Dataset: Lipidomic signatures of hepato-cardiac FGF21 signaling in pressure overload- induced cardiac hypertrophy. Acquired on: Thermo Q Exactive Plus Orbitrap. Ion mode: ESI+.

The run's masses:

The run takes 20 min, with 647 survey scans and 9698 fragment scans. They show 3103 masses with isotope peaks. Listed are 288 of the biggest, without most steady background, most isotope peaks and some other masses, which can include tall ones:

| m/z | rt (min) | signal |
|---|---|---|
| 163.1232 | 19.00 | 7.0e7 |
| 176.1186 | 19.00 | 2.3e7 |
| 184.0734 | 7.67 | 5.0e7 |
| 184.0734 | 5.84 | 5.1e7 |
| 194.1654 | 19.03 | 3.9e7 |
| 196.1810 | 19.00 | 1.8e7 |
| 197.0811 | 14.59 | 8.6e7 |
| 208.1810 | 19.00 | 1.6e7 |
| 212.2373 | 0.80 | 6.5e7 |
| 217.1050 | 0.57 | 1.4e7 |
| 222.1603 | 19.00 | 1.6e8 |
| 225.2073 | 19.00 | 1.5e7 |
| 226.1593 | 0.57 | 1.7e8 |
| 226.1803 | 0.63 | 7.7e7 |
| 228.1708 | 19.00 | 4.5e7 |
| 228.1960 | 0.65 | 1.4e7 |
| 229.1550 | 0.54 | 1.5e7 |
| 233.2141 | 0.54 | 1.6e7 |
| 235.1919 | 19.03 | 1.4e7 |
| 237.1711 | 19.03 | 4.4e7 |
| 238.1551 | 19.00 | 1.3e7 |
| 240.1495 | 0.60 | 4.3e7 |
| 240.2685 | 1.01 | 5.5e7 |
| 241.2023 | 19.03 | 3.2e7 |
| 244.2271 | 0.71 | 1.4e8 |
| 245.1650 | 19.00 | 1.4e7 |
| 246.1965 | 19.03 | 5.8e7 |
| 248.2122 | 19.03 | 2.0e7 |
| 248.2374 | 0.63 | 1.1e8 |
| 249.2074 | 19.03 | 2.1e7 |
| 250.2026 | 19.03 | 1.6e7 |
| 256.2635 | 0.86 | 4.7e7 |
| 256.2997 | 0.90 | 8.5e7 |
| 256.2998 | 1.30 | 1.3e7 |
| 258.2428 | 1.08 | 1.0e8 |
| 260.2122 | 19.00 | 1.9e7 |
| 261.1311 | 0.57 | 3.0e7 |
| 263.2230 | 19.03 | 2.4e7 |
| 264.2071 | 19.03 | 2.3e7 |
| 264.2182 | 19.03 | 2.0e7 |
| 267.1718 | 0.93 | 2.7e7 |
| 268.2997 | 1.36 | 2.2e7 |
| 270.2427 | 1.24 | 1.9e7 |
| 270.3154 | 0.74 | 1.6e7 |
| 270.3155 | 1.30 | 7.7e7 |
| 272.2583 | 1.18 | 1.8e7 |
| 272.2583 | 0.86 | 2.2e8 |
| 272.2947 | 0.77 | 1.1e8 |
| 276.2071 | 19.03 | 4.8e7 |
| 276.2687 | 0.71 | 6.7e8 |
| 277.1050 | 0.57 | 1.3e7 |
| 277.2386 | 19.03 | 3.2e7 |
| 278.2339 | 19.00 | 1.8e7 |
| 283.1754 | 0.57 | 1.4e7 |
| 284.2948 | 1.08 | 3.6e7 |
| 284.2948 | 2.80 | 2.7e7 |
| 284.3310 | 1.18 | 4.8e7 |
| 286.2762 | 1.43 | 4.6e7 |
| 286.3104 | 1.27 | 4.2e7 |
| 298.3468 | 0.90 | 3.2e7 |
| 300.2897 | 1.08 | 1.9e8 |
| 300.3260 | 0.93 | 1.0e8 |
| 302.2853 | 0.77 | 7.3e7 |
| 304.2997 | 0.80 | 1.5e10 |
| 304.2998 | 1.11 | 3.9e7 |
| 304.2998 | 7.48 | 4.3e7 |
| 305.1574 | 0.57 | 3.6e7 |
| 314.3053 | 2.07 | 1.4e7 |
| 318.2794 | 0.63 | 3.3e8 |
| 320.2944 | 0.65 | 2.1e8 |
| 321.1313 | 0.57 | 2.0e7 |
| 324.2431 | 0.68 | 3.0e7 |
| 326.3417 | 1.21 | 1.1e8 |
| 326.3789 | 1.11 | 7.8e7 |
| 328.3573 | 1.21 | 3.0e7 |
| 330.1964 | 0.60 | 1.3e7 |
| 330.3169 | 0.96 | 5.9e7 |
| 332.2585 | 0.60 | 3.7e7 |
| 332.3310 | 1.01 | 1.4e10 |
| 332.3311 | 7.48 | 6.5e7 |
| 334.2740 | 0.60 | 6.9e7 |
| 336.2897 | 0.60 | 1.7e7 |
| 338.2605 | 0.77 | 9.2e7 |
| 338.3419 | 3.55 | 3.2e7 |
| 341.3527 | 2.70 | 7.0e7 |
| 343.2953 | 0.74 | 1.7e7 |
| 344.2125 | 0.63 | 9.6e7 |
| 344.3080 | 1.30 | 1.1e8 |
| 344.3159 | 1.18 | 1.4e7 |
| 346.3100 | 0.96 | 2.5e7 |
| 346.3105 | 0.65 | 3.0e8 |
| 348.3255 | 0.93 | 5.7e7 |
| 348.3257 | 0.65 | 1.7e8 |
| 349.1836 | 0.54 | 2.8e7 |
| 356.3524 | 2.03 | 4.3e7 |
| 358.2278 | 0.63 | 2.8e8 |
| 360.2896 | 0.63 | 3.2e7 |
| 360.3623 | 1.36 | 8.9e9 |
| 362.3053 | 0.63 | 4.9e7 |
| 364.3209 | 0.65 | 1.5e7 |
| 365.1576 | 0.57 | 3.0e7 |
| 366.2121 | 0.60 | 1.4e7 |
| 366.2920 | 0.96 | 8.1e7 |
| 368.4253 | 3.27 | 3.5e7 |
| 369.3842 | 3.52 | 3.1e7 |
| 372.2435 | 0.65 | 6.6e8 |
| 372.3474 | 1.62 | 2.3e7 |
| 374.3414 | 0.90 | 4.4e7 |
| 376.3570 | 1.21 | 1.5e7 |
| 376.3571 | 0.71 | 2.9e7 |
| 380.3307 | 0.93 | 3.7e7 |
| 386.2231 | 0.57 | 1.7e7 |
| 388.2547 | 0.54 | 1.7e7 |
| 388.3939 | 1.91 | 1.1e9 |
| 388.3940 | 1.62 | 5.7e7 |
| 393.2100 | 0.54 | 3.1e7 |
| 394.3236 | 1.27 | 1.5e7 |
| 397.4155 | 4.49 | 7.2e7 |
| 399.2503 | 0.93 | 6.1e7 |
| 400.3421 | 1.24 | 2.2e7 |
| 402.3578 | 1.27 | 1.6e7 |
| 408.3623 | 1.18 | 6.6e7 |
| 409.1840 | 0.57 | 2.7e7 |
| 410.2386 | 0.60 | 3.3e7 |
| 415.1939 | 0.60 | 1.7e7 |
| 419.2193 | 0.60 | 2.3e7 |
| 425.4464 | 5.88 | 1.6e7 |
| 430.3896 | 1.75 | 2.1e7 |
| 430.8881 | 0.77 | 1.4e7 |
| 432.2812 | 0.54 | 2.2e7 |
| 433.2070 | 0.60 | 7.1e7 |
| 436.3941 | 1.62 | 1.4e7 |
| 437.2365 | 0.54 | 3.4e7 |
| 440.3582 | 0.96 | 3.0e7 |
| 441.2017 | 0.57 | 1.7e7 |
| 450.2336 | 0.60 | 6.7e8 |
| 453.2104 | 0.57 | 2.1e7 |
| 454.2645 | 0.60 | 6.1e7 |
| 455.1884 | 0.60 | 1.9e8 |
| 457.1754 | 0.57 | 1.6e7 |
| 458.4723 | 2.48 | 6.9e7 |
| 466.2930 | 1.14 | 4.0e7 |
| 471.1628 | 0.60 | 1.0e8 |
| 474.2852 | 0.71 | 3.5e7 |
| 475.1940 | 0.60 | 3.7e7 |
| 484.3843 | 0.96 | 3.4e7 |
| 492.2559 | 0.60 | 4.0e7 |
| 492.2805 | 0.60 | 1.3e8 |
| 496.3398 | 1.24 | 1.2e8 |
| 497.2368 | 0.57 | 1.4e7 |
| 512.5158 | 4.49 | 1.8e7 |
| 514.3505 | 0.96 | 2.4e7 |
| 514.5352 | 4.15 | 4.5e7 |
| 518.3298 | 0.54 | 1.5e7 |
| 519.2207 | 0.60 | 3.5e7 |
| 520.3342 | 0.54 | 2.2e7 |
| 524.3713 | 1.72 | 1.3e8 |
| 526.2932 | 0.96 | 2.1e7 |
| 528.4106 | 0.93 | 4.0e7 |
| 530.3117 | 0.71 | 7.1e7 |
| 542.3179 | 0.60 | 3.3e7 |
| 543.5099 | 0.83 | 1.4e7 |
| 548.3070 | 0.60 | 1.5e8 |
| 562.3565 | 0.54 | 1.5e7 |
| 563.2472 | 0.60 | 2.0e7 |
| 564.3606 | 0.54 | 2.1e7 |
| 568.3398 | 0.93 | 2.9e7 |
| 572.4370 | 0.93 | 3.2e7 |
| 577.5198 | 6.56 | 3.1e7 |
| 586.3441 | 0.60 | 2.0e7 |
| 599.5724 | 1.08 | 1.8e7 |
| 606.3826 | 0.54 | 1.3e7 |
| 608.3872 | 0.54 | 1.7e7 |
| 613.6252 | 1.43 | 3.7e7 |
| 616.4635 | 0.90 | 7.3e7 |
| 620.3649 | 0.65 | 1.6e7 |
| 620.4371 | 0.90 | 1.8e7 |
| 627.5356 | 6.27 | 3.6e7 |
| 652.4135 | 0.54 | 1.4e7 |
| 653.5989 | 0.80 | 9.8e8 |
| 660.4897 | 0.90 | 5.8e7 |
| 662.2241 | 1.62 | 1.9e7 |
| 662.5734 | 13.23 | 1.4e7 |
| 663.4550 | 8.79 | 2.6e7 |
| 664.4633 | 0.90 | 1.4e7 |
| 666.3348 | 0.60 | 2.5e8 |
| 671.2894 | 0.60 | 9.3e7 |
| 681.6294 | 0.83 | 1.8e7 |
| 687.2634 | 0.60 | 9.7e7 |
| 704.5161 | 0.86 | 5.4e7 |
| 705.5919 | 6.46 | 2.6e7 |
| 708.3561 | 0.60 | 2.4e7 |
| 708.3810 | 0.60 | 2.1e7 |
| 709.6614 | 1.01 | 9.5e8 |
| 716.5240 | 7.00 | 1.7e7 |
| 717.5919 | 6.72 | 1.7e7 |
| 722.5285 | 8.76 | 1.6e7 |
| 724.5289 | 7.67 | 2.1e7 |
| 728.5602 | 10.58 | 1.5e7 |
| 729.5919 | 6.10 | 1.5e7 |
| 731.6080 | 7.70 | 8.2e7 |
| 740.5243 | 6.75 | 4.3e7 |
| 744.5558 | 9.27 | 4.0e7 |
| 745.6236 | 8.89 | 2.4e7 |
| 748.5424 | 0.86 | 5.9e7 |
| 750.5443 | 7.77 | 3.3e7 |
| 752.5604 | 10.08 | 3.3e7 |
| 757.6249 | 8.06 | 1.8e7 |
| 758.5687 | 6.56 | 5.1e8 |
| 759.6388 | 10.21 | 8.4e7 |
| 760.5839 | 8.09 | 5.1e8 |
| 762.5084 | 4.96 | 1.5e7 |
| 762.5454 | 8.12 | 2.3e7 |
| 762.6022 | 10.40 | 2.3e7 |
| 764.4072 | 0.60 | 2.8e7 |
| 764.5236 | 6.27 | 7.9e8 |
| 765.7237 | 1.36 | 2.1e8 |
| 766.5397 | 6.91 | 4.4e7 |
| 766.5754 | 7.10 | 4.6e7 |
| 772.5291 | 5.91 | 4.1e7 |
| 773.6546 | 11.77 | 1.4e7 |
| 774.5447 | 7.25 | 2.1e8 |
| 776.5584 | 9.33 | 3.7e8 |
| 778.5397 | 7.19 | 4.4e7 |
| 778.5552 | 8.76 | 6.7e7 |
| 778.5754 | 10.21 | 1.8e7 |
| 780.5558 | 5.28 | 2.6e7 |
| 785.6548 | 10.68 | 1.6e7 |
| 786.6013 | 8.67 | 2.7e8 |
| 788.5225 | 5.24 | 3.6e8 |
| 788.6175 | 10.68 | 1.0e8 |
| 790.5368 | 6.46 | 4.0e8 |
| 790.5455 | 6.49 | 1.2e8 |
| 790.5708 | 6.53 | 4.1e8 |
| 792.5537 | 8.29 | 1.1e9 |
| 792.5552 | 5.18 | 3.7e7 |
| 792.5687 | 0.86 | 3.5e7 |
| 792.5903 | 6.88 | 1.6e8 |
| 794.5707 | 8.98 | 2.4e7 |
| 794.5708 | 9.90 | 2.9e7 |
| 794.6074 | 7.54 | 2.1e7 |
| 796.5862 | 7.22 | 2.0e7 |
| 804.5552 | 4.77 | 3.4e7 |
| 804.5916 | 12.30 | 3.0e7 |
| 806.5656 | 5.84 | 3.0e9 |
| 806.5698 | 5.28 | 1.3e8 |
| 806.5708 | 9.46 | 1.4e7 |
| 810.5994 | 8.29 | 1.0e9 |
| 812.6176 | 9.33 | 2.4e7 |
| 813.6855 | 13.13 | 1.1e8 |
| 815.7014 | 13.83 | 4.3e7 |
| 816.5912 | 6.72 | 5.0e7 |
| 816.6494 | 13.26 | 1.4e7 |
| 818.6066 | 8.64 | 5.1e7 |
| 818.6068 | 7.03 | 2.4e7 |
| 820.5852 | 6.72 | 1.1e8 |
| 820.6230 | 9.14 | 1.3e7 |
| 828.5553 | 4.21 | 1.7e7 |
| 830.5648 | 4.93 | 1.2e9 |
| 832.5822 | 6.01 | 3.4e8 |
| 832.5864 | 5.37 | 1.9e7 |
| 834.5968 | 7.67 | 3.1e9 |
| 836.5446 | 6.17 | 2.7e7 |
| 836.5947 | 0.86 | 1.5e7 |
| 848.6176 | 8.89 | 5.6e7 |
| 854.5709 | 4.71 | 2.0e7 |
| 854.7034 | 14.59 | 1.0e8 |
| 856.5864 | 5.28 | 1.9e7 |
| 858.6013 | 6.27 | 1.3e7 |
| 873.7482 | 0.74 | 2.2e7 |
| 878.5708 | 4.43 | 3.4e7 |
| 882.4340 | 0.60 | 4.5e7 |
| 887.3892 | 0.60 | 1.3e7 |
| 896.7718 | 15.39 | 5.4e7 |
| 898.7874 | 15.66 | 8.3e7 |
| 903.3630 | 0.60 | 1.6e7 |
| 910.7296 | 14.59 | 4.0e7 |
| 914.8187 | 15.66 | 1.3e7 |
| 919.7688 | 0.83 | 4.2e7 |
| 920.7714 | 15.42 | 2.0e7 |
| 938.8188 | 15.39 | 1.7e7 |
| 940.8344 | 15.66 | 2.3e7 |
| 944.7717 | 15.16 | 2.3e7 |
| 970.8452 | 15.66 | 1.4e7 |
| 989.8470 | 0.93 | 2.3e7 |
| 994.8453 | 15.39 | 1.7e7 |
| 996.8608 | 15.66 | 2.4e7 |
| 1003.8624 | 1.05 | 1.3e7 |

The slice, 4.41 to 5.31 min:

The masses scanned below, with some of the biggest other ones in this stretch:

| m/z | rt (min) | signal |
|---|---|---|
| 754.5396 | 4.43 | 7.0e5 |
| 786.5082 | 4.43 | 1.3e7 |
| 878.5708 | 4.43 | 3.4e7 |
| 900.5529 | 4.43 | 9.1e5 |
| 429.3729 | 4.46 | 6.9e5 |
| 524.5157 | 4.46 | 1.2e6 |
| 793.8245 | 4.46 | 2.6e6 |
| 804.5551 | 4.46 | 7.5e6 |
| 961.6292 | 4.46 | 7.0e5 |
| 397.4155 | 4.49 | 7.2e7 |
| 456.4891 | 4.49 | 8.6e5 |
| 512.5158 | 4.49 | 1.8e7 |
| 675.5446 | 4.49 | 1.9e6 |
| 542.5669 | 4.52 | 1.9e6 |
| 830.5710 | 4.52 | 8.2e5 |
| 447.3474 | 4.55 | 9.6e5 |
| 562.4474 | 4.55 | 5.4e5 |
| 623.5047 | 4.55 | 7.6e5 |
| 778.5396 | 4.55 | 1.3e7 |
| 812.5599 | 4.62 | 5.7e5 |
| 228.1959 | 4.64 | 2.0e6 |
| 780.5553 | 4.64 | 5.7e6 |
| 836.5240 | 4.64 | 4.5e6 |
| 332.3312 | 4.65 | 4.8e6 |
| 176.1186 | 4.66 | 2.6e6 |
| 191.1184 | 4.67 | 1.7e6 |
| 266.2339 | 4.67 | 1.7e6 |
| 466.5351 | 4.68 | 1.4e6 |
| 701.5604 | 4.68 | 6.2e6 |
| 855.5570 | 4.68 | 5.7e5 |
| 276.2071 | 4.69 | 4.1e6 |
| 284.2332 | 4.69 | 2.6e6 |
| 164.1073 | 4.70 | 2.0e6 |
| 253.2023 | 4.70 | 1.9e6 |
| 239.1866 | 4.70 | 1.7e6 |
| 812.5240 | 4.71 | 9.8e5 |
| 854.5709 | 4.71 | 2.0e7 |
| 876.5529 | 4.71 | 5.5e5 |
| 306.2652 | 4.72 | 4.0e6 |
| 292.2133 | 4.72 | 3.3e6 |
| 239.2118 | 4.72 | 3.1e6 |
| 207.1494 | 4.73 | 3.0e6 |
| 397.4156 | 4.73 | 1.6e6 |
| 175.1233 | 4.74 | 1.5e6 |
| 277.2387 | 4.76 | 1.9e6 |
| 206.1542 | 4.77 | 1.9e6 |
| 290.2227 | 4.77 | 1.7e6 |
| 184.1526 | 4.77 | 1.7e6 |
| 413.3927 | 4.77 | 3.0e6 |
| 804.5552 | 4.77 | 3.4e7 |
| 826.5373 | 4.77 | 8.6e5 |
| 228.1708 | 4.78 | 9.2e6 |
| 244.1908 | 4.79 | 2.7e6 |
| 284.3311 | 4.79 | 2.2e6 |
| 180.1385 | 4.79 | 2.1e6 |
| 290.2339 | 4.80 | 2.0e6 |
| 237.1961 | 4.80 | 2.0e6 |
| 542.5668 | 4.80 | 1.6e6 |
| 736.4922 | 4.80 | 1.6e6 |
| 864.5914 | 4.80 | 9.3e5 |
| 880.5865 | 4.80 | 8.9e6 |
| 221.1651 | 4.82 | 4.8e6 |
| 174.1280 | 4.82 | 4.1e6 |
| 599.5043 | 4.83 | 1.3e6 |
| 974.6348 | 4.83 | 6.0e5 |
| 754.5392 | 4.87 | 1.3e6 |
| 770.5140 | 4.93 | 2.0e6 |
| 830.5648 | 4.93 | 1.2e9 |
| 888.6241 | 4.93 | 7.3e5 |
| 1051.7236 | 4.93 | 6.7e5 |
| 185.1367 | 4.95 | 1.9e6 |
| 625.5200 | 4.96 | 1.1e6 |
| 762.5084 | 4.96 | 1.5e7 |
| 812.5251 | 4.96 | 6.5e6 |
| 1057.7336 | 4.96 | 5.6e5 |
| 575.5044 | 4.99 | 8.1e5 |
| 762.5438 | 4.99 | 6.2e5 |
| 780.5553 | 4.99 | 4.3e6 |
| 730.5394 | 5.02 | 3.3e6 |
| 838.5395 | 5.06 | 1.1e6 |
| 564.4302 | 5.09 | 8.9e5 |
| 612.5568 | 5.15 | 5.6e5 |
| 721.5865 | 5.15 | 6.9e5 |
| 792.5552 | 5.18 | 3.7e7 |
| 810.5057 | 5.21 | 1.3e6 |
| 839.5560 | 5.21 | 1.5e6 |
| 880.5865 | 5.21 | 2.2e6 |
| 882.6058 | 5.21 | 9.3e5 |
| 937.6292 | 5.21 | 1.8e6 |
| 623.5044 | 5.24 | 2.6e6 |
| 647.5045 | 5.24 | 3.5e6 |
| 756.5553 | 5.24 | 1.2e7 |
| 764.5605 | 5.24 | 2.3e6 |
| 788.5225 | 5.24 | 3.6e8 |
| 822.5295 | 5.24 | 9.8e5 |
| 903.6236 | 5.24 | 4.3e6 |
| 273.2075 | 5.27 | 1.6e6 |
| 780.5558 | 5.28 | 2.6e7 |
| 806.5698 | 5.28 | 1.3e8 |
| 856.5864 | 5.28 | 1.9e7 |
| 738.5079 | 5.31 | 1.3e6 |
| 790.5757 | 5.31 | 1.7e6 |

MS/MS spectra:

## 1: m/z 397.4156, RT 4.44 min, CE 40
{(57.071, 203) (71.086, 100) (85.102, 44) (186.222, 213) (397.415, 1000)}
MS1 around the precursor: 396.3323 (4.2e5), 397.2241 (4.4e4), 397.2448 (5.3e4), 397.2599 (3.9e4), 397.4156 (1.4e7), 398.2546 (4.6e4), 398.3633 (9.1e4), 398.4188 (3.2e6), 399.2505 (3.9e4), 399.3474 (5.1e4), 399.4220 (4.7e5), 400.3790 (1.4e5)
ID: Ion C25H53N2O+, likely [M+H]+ of C25H52N2O; structure open. Estimated probability 0.95. Class: Organic carbonic acids and derivatives.
Structure candidates for C25H52N2O [M+H]+, most likely first:
  1,3-didodecylurea, CCCCCCCCCCCCNC(=O)NCCCCCCCCCCCC: 0.45
  not listed: 0.55

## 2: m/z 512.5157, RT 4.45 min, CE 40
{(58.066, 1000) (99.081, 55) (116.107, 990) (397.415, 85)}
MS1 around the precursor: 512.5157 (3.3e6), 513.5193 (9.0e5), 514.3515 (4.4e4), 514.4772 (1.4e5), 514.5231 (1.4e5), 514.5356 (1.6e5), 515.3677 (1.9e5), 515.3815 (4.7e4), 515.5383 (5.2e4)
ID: Low-mass fragments fit 58.066 C3H8N+. Tentative formulas, best first: C31H66N3O2+ 0.31. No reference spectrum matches.

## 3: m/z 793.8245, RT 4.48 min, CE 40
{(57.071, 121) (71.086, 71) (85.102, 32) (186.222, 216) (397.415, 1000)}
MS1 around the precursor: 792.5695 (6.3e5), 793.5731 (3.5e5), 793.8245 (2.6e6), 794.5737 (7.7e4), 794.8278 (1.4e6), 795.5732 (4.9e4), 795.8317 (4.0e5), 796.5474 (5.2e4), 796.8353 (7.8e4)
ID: Ion formula probably C50H105N4O2+.

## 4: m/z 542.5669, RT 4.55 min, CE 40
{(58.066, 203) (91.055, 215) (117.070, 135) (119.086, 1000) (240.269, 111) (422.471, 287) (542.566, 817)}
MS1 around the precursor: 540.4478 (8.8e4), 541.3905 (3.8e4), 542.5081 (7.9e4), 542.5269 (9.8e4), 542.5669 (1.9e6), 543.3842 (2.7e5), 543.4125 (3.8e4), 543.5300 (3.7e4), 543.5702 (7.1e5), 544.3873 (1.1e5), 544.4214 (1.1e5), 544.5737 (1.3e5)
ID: Ion formula probably C38H72N+. Estimated probability 0.66. Class: Benzene and substituted derivatives.

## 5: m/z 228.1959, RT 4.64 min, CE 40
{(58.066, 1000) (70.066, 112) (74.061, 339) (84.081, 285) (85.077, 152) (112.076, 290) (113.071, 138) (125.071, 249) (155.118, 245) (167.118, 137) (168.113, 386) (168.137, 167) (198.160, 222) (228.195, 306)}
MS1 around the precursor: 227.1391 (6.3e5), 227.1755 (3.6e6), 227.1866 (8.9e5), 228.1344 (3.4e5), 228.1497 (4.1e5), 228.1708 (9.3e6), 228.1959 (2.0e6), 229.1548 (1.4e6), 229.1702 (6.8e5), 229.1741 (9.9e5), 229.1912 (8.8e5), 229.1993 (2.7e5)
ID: Ion formula probably C13H26NO2+. Estimated probability 0.58. The spectrum may be mixed.

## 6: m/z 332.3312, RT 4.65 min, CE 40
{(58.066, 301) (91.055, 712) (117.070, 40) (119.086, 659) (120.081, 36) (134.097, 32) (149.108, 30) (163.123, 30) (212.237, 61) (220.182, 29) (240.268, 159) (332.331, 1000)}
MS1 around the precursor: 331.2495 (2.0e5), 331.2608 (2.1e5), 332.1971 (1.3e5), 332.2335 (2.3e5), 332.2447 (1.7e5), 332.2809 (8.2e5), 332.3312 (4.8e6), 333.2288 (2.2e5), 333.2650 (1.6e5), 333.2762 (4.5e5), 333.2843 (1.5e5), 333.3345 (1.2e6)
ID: Ion formula probably C23H42N+. Estimated probability 0.79.
Structure candidates for C23H42N [M]+, most likely first:
  dodecyl-[(4-ethylphenyl)methyl]-dimethylazanium, CCCCCCCCCCCC[N+](C)(C)Cc1ccc(CC)cc1: 0.27
  Benzyl-dimethyl-tetradecylammonium, CCCCCCCCCCCCCC[N+](C)(C)Cc1ccccc1: 0.08
  dodecyl-dimethyl-(1-phenylpropan-2-yl)azanium, CCCCCCCCCCCC[N+](C)(C)C(C)Cc1ccccc1: 0.06
  not listed: 0.59

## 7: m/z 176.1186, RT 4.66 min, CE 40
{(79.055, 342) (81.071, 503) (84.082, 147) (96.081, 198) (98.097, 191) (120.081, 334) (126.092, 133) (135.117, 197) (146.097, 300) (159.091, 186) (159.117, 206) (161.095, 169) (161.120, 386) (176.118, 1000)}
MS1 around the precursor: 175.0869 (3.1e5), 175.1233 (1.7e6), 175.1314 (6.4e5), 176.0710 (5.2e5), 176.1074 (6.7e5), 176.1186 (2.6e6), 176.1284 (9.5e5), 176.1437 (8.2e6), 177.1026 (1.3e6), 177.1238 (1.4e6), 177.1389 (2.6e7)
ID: Mass differences fit NH3 to 159.091. Low-mass fragments fit 159.117 C12H15+, 146.097 C10H12N+, 120.081 C8H10N+, 81.071 C6H9+, 79.055 C6H7+. Commonly read as 120.081 (phenylalanine immonium), though other structures fit. No confident formula. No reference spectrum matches. The spectrum may be mixed.

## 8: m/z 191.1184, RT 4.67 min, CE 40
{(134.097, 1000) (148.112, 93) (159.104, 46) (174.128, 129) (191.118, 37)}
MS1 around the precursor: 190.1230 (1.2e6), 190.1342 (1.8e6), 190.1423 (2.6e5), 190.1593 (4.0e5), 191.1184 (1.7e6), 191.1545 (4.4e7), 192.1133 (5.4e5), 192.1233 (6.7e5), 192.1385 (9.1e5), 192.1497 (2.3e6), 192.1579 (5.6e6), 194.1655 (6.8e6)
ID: Low-mass fragments fit 148.112 C10H14N+. No confident formula. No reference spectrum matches. The spectrum may be mixed.

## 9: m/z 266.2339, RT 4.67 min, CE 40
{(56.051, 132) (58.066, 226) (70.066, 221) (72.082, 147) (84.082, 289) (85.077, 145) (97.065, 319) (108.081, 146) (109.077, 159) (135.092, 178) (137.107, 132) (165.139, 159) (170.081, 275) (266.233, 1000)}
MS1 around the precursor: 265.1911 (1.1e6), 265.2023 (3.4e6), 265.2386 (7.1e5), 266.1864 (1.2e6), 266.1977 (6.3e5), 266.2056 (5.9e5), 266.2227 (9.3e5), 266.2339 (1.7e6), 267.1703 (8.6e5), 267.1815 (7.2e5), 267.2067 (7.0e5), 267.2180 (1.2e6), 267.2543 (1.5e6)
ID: Low-mass fragments fit 137.107 C8H13N2+, 109.077 C6H9N2+, 85.077 C4H9N2+, 58.066 C3H8N+, 56.051 C3H6N+. No confident formula. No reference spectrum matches. The spectrum may be mixed.

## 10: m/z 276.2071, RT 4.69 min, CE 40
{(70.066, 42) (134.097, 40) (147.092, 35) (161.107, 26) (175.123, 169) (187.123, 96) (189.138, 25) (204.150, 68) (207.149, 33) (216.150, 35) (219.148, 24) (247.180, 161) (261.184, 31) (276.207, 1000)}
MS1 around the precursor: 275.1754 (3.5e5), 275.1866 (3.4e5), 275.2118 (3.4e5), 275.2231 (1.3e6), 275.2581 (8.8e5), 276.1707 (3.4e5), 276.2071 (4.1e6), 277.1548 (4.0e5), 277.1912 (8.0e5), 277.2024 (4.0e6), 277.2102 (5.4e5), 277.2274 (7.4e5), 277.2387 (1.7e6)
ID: Low-mass fragments fit 161.107 C10H13N2+, 147.092 C9H11N2+, 70.066 C4H8N+. Commonly read as 70.066 (proline immonium), though other structures fit. No confident formula. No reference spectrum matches.

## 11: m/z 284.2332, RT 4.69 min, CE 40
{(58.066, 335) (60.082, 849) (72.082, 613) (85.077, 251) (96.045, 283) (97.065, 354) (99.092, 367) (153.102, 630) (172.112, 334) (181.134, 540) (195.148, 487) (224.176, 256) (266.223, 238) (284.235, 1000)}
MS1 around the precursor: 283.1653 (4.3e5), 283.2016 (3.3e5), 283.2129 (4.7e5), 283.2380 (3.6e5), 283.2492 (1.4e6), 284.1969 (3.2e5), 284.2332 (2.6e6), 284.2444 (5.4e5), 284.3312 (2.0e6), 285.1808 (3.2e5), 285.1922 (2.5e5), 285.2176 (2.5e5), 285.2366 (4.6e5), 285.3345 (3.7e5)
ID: Low-mass fragments fit 99.092 C5H11N2+, 97.065 C6H9O+, 72.082 C4H10N+, 60.082 C3H10N+, 58.066 C3H8N+. Tentative formulas, best first: C15H30N3O2+ 0.90. The first would be C15H29N3O2 as [M+H]+. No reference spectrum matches. The spectrum may be mixed.

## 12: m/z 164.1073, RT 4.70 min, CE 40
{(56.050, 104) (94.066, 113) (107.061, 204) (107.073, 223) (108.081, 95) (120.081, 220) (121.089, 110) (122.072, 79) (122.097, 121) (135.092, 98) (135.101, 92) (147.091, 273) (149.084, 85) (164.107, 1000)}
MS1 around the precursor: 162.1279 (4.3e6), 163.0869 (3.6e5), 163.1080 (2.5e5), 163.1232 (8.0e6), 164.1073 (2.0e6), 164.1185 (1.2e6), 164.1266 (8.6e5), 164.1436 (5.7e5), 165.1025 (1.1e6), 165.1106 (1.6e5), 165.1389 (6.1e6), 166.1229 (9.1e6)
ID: Composition C10H14NO+; not identified further. Estimated probability 0.92. The spectrum may be mixed.

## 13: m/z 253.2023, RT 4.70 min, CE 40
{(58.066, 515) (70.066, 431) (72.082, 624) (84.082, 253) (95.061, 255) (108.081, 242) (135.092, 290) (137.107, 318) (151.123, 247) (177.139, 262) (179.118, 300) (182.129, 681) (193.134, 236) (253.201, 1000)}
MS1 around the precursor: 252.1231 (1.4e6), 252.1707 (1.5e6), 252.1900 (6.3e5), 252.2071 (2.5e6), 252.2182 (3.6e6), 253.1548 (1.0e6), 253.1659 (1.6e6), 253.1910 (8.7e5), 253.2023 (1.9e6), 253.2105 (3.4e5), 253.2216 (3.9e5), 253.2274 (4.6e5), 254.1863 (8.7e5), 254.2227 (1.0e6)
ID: Low-mass fragments fit 137.107 C8H13N2+, 95.061 C5H7N2+, 72.082 C4H10N+, 70.066 C4H8N+, 58.066 C3H8N+. Commonly read as 70.066 (proline immonium), though other structures fit. Tentative formulas, best first: C13H25N4O+ 0.50. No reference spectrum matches. The spectrum may be mixed.

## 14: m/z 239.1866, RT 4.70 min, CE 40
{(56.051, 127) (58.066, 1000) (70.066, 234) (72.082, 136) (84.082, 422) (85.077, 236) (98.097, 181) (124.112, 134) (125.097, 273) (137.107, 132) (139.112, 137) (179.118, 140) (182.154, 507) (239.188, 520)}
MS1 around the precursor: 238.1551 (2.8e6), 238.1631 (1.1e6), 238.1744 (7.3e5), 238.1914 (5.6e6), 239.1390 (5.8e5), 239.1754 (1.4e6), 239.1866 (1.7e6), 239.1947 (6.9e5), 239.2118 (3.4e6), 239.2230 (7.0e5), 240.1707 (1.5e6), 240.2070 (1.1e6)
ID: Ion formula probably C12H23N4O+. Another ion of the same compound would help confirm this. Estimated probability 0.65. The spectrum may be mixed.

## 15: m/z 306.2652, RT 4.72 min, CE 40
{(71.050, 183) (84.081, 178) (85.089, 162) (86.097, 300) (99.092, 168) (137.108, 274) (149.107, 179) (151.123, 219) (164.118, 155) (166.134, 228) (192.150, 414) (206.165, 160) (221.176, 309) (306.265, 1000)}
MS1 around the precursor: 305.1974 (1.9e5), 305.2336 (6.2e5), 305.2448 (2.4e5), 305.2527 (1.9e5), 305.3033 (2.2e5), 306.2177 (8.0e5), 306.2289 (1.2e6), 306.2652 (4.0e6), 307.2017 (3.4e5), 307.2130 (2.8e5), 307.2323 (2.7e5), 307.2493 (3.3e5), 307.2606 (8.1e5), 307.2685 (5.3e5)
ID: Low-mass fragments fit 166.134 C9H16N3+, 151.123 C9H15N2+, 137.108 C8H13N2+, 86.097 C5H12N+, 71.050 C4H7O+. Commonly read as 86.097 (leucine or isoleucine immonium), though other structures fit. Tentative formulas, best first: C17H32N5+ 0.26. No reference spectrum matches.

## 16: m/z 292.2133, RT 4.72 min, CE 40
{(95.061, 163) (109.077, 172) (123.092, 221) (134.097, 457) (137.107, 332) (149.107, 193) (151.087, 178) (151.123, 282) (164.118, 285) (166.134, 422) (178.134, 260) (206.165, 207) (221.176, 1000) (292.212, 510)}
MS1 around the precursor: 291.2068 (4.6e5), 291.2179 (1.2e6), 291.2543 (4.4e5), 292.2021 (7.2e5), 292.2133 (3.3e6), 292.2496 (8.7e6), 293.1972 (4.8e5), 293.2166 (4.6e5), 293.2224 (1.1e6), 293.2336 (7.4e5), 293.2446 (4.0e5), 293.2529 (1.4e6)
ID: Low-mass fragments fit 166.134 C9H16N3+, 164.118 C9H14N3+, 151.123 C9H15N2+, 137.107 C8H13N2+, 123.092 C7H11N2+. Tentative formulas, best first: C15H26N5O+ 0.40. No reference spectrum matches. The spectrum may be mixed.

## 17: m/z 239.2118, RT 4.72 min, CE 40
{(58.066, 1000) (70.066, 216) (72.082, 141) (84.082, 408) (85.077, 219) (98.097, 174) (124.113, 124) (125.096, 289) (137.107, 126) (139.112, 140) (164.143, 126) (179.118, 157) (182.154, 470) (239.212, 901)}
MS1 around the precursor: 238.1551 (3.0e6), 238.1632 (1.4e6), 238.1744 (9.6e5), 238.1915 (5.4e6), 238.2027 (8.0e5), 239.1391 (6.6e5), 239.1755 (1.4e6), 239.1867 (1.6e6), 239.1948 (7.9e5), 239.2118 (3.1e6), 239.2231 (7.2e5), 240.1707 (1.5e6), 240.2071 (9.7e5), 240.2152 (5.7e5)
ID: Ion formula probably C14H27N2O+. The call may need more than this one scan. Estimated probability 0.56. The spectrum may be mixed.

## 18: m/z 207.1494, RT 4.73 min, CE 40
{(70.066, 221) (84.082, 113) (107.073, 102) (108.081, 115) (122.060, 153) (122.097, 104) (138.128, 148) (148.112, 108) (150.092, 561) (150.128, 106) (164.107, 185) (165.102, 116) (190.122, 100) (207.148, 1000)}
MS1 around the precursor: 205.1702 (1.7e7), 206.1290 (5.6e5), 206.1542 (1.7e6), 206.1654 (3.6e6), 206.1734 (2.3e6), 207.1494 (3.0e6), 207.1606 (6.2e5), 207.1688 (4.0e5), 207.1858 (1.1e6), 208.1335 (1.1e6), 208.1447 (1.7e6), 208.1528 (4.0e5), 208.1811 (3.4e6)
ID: Mass differences fit C3H6 to 165.102. Low-mass fragments fit 148.112 C10H14N+, 138.128 C9H16N+, 108.081 C7H10N+, 84.082 C5H10N+, 70.066 C4H8N+. Commonly read as 84.082 (lysine or pipecolate immonium), 70.066 (proline immonium), though other structures fit. No confident formula. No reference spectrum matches.

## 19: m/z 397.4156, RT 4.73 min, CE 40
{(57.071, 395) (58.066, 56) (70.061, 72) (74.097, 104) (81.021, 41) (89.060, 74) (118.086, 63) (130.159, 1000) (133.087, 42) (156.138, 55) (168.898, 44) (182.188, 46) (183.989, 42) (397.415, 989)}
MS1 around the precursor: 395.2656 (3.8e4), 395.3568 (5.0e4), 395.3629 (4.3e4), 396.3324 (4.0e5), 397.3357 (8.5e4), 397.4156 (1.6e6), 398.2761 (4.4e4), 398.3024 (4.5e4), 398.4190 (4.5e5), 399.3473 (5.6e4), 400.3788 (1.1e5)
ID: Ion formula probably C25H53N2O+. Estimated probability 0.61.
Structure candidates for C25H52N2O [M+H]+, most likely first:
  17-(dibutylamino)heptadecanamide, CCCCN(CCCC)CCCCCCCCCCCCCCCCC(N)=O: 0.09
  1,1-dibutyl-3-hexadecylurea, CCCCCCCCCCCCCCCCNC(=O)N(CCCC)CCCC: 0.03
  not listed: 0.88

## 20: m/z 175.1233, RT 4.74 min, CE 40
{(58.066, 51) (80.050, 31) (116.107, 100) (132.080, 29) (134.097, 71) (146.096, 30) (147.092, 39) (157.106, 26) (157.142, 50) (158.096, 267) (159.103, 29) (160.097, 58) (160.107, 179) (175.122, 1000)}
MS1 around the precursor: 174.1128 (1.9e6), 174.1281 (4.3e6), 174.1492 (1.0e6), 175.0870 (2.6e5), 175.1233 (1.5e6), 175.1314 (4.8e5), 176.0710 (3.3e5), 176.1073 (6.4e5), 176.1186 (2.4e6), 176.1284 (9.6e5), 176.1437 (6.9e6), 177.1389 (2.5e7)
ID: Mass differences fit NH3 to 158.096, C2H4 to 147.092. Low-mass fragments fit 158.096 C11H12N+, 147.092 C9H11N2+, 80.050 C5H6N+, 58.066 C3H8N+. No confident formula. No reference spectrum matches.

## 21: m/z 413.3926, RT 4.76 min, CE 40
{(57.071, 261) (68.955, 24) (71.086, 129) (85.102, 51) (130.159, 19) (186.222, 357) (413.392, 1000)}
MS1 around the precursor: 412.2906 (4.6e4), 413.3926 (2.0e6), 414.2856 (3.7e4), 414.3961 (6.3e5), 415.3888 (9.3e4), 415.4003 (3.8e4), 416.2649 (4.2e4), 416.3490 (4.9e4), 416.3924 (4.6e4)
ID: Low-mass fragments fit 130.159 C8H20N+, 85.102 C6H13+, 71.086 C5H11+, 57.071 C4H9+. Tentative formulas, best first: C25H53N2S+ 0.13. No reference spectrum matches.

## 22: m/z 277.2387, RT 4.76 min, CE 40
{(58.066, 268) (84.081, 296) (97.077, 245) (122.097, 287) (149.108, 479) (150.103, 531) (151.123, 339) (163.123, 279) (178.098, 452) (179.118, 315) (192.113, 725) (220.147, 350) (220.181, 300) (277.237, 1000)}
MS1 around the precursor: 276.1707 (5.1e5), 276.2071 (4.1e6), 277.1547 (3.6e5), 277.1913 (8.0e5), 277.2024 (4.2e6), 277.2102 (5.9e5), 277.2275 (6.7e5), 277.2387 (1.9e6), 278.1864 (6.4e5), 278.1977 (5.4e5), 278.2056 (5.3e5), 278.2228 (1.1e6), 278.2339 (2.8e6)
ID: Low-mass fragments fit 151.123 C9H15N2+, 150.103 C8H12N3+, 149.108 C9H13N2+, 84.081 C5H10N+, 58.066 C3H8N+. Commonly read as 84.081 (lysine or pipecolate immonium), though other structures fit. No confident formula. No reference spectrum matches. The spectrum may be mixed.

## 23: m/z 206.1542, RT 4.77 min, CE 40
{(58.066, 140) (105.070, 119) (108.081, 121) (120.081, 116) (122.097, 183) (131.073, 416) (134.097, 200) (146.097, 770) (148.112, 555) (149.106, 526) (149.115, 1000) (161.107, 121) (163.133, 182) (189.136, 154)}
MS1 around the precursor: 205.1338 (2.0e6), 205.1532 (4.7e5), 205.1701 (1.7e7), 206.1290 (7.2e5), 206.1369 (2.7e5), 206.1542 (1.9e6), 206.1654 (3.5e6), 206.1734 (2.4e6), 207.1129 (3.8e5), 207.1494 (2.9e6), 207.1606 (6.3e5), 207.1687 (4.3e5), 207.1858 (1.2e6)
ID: Ion C13H20NO+, likely [M+H]+ of C13H19NO; structure open. Estimated probability 0.76. The spectrum may be mixed.
Structure candidates for C13H19NO [M+H]+, most likely first:
  CC(=O)CC(C)NCCc1ccccc1: 0.41
  not listed: 0.59

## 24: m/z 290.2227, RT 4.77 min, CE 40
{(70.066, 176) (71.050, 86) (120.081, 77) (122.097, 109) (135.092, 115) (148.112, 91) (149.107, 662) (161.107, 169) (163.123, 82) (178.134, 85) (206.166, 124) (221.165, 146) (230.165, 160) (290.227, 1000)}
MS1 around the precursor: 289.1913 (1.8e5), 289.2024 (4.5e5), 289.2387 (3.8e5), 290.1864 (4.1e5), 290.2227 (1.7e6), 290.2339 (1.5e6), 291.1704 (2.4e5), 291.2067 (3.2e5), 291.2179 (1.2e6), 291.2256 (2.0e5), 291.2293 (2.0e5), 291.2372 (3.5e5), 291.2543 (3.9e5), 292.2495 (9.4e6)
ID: Low-mass fragments fit 161.107 C10H13N2+, 149.107 C9H13N2+, 148.112 C10H14N+, 71.050 C4H7O+, 70.066 C4H8N+. Commonly read as 70.066 (proline immonium), though other structures fit. Tentative formulas, best first: C17H28N3O+ 0.48. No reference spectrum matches. The spectrum may be mixed.

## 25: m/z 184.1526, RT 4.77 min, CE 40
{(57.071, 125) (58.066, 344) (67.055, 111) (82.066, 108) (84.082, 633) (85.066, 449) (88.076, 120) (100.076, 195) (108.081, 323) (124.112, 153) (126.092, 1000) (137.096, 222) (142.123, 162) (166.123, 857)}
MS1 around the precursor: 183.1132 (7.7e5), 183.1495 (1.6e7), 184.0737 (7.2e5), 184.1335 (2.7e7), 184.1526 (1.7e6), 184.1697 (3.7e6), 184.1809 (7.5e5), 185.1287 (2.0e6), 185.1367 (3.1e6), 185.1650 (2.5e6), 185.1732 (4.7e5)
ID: Ion formula probably C10H19N2O+. The selected precursor is its M+1 isotope peak. Estimated probability 0.77. The spectrum may be mixed.

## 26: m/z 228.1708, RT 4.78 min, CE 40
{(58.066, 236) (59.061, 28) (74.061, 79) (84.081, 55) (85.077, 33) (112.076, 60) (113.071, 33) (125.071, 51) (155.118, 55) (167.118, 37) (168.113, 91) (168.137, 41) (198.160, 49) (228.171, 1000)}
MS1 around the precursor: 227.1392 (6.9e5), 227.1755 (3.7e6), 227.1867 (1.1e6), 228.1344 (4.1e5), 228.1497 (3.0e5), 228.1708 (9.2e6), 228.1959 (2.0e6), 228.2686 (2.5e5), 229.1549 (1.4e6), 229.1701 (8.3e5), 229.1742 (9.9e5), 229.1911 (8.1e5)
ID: Mass differences fit CH2O to 198.160. Ion formula probably C11H22N3O2+. Another ion of the same compound would help confirm this. Estimated probability 0.88.

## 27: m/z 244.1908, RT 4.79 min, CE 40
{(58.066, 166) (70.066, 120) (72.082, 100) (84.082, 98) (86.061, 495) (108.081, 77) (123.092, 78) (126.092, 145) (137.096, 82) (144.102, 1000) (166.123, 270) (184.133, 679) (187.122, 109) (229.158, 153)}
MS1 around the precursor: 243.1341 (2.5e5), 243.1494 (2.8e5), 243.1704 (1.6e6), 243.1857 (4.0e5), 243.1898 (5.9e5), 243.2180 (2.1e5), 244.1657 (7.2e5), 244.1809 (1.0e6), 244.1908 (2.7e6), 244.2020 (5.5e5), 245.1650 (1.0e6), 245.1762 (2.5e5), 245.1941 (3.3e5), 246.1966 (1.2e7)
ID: Low-mass fragments fit 86.061 C4H8NO+, 84.082 C5H10N+, 72.082 C4H10N+, 70.066 C4H8N+, 58.066 C3H8N+. Tentative formulas, best first: C13H26NO3+ 0.78. The first would be C13H25NO3 as [M+H]+. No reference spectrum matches. The spectrum may be mixed.

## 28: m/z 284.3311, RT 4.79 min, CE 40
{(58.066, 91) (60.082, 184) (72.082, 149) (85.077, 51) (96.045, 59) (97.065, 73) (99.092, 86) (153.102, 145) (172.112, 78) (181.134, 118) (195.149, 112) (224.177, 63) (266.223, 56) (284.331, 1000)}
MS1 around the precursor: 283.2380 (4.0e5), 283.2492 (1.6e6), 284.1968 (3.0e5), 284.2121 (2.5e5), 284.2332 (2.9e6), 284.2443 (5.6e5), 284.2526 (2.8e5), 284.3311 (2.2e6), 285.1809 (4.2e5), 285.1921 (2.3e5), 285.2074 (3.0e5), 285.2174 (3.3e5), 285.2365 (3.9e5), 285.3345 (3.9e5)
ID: Ion formula probably C19H42N+. The call may need more than this one scan. The spectrum may be mixed.

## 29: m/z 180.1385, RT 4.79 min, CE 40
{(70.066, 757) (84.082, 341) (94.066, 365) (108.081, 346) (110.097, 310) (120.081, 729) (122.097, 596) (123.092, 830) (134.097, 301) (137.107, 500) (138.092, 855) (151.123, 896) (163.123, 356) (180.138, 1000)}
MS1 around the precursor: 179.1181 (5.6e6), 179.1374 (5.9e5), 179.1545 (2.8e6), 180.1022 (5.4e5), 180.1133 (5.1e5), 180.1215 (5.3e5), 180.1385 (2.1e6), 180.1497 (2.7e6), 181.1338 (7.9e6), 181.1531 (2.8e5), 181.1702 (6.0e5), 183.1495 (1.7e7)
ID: Mass differences fit C3H6 to 138.092. Ion formula probably C11H18NO+. Estimated probability 0.52. The spectrum may be mixed.

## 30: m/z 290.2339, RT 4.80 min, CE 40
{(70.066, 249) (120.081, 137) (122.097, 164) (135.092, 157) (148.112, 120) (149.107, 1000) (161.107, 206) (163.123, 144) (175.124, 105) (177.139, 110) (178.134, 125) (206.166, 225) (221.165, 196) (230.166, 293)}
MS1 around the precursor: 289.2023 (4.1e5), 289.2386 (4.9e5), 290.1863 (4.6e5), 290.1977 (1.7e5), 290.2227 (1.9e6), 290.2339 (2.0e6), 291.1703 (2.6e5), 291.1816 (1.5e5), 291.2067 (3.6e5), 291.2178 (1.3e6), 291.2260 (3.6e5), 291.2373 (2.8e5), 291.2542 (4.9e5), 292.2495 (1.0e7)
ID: Low-mass fragments fit 161.107 C10H13N2+, 149.107 C9H13N2+, 70.066 C4H8N+. Commonly read as 70.066 (proline immonium), though other structures fit. Tentative formulas, best first: C16H28N5+ 0.26. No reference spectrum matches. The spectrum may be mixed.

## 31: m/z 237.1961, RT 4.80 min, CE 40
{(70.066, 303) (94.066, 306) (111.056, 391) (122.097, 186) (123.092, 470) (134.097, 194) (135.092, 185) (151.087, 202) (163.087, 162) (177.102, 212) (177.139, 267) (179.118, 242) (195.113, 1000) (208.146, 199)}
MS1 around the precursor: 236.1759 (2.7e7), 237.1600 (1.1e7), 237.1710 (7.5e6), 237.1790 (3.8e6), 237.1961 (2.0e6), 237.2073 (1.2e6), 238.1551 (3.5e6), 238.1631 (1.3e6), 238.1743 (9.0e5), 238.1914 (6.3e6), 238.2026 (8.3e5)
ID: Composition C14H25N2O+; not identified further. Another ion of the same compound would help confirm this. Estimated probability 0.90. The spectrum may be mixed.

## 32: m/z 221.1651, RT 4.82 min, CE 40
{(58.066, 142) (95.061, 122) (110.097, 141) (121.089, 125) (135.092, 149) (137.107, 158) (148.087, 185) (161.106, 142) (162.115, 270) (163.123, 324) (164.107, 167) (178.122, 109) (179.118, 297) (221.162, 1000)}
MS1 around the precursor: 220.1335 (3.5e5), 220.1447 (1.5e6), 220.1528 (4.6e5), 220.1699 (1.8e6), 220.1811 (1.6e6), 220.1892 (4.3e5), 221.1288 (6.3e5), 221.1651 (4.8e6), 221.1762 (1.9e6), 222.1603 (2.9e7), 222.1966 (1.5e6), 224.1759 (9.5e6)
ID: Mass differences fit C3H6 to 179.118. Low-mass fragments fit 148.087 C8H10N3+, 137.107 C8H13N2+, 110.097 C7H12N+, 95.061 C5H7N2+, 58.066 C3H8N+. No confident formula. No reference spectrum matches.

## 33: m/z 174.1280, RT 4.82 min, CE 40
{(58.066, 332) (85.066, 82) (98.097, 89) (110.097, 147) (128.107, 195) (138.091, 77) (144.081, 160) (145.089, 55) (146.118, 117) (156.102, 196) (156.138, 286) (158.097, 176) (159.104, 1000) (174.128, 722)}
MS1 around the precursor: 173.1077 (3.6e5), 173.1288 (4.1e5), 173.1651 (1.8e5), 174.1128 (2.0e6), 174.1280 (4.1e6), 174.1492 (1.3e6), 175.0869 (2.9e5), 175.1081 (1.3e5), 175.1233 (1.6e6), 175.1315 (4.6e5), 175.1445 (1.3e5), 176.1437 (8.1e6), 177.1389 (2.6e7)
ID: Ion C12H16N+, likely [M+H]+ of C12H15N; structure open. Estimated probability 0.75.
Structure candidates for C12H15N [M+H]+, most likely first:
  2,3,3,5-tetramethylindole, CC1=Nc2ccc(C)cc2C1(C)C: 0.10
  not listed: 0.90

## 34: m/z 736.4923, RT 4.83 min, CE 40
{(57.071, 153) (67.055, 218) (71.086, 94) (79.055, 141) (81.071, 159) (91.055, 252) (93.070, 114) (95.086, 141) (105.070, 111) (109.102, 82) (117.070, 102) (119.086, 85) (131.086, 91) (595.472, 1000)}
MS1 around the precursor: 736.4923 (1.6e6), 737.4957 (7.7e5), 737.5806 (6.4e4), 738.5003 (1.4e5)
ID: Level 3: PE 36:6 | C41H70NO8P | [M+H]+.

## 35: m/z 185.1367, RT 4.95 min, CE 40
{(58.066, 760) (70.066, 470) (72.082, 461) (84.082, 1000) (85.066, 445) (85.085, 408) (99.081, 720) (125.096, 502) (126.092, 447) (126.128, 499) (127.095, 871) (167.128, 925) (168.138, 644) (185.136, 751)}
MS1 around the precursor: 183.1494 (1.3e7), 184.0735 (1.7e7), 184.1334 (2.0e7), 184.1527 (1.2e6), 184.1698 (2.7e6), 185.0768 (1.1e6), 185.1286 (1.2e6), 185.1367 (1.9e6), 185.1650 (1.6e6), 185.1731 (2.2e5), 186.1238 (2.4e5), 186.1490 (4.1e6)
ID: Mass differences fit H2O to 167.128. Ion C10H18NO2+, likely [M+H]+ of C10H17NO2; structure open. The selected precursor is its M+1 isotope peak. Estimated probability 0.82. The spectrum may be mixed.

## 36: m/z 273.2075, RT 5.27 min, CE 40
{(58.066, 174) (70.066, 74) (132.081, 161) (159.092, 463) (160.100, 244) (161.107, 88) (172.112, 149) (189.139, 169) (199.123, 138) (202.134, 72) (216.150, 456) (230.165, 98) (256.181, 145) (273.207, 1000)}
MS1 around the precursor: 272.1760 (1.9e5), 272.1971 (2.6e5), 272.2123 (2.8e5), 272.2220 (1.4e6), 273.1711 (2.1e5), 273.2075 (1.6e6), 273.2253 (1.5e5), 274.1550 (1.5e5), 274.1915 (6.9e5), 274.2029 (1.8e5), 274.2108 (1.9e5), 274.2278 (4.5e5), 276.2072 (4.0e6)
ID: Level 4: C16H24N4 | [M+H]+.

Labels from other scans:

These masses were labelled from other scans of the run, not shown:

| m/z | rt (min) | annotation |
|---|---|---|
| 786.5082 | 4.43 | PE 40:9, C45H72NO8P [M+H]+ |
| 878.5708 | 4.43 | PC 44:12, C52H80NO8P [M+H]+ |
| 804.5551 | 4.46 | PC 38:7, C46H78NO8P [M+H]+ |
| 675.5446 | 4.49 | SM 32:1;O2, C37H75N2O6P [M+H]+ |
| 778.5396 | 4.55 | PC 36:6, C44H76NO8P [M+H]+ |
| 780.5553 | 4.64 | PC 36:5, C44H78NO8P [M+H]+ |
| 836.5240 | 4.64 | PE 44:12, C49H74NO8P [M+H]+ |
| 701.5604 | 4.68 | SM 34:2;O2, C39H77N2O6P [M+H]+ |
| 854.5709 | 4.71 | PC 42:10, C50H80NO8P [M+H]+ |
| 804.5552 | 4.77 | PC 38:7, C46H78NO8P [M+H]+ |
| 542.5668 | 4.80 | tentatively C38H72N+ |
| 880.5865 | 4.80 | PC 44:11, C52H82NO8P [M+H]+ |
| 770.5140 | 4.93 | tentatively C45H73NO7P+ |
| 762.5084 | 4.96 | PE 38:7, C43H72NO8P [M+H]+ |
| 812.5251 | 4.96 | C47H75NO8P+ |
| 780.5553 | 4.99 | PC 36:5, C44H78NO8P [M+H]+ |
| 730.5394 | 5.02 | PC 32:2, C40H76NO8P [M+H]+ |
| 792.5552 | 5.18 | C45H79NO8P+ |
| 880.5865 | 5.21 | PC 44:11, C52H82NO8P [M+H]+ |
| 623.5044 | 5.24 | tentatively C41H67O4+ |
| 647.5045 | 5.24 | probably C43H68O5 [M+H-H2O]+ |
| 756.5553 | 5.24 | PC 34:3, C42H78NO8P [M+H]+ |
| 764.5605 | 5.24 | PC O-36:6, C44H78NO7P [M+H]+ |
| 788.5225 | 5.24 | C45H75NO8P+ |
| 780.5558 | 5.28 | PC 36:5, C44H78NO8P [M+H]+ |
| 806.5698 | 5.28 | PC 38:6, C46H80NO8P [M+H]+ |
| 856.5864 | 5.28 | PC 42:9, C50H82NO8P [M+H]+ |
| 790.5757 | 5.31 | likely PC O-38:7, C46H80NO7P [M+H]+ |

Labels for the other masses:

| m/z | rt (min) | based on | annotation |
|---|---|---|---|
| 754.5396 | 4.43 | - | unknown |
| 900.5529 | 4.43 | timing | probably [M+Na]+ of the molecule that gives 878.5708 (PC 44:12) |
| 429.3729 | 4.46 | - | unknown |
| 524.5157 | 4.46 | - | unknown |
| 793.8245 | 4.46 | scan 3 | tentatively C50H105N4O2+ |
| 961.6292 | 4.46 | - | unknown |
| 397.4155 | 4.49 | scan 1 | probably C25H52N2O [M+H]+ |
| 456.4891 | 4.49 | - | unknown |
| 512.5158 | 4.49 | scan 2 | unknown |
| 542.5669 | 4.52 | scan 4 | tentatively C38H72N+ |
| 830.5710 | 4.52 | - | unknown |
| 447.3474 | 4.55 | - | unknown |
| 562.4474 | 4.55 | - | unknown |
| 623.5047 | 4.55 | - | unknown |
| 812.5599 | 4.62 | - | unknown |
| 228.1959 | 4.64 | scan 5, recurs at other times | tentatively C13H26NO2+ (the spectrum may be mixed) (perhaps background, or a peak's tail) |
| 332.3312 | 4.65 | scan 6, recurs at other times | tentatively C23H42N+ (perhaps background, or a peak's tail) |
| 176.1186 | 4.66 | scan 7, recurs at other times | unknown (perhaps background, or a peak's tail) |
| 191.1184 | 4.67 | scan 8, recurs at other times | unknown (perhaps background, or a peak's tail) |
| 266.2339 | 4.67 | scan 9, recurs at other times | unknown (perhaps background, or a peak's tail) |
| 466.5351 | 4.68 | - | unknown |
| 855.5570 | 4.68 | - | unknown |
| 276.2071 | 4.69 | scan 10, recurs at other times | unknown (perhaps background, or a peak's tail) |
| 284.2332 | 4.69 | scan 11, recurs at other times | unknown (perhaps background, or a peak's tail) |
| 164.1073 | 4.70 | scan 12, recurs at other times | C10H14NO+ (the spectrum may be mixed) (perhaps background, or a peak's tail) |
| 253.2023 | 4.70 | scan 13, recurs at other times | unknown (perhaps background, or a peak's tail) |
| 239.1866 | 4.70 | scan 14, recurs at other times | tentatively C12H23N4O+ (the spectrum may be mixed) (perhaps background, or a peak's tail) |
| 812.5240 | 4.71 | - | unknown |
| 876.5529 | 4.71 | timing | probably [M+Na]+ of the molecule that gives 854.5709 (PC 42:10) |
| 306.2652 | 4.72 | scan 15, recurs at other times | unknown (perhaps background, or a peak's tail) |
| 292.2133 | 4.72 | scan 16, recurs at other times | unknown (perhaps background, or a peak's tail) |
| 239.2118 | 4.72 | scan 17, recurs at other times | tentatively C14H27N2O+ (the spectrum may be mixed) (perhaps background, or a peak's tail) |
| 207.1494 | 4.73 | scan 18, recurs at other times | unknown (perhaps background, or a peak's tail) |
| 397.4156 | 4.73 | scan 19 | tentatively C25H53N2O+ |
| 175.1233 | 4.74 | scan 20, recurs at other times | unknown (perhaps background, or a peak's tail) |
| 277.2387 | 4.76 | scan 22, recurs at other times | unknown (perhaps background, or a peak's tail) |
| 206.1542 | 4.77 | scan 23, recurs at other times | probably C13H19NO [M+H]+ (the spectrum may be mixed) (perhaps background, or a peak's tail) |
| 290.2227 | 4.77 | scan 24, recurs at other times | unknown (perhaps background, or a peak's tail) |
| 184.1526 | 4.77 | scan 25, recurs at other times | perhaps an isotope peak of C10H19N2O+ (perhaps background, or a peak's tail) |
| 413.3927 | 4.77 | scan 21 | unknown |
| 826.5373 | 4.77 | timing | probably [M+Na]+ of the molecule that gives 804.5552 (PC 38:7) |
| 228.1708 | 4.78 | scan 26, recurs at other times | tentatively C11H22N3O2+ (perhaps background, or a peak's tail) |
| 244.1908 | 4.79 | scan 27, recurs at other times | unknown (perhaps background, or a peak's tail) |
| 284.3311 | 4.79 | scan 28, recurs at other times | tentatively C19H42N+ (the spectrum may be mixed) (perhaps background, or a peak's tail) |
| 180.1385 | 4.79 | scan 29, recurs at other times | tentatively C11H18NO+ (the spectrum may be mixed) (perhaps background, or a peak's tail) |
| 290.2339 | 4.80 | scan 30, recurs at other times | unknown (perhaps background, or a peak's tail) |
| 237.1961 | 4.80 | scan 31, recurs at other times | probably C14H25N2O+ (the spectrum may be mixed) (perhaps background, or a peak's tail) |
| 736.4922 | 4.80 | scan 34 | PE 36:6, C41H70NO8P [M+H]+ |
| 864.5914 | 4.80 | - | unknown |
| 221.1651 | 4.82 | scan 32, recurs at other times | unknown (perhaps background, or a peak's tail) |
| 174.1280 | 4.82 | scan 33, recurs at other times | probably C12H15N [M+H]+ (perhaps background, or a peak's tail) |
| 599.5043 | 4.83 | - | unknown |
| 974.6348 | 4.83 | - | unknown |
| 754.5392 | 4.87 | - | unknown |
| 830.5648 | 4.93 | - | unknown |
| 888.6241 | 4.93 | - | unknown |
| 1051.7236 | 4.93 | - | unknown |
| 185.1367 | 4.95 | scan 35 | perhaps an isotope peak of C10H18NO2+ |
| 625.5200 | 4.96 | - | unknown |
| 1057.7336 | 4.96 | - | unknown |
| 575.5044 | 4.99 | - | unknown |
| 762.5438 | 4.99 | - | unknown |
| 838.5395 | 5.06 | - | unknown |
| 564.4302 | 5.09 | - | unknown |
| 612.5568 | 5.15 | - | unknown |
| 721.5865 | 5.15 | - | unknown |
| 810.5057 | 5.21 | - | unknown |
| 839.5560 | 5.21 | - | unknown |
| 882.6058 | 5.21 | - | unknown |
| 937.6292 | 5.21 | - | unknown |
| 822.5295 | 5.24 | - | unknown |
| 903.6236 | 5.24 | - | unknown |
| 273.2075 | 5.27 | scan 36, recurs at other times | probably C16H24N4 [M+H]+ (perhaps background, or a peak's tail) |
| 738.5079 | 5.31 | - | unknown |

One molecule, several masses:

- At 4.43 min, 2 masses probably come from one molecule, PC 44:12 (C52H80NO8P): 878.5708 [M+H]+ and 900.5529 [M+Na]+.
- At 4.71 min, 2 masses probably come from one molecule, PC 42:10 (C50H80NO8P): 854.5709 [M+H]+ and 876.5529 [M+Na]+.
- At 4.77 min, 2 masses probably come from one molecule, PC 38:7 (C46H78NO8P): 804.5552 [M+H]+ and 826.5373 [M+Na]+.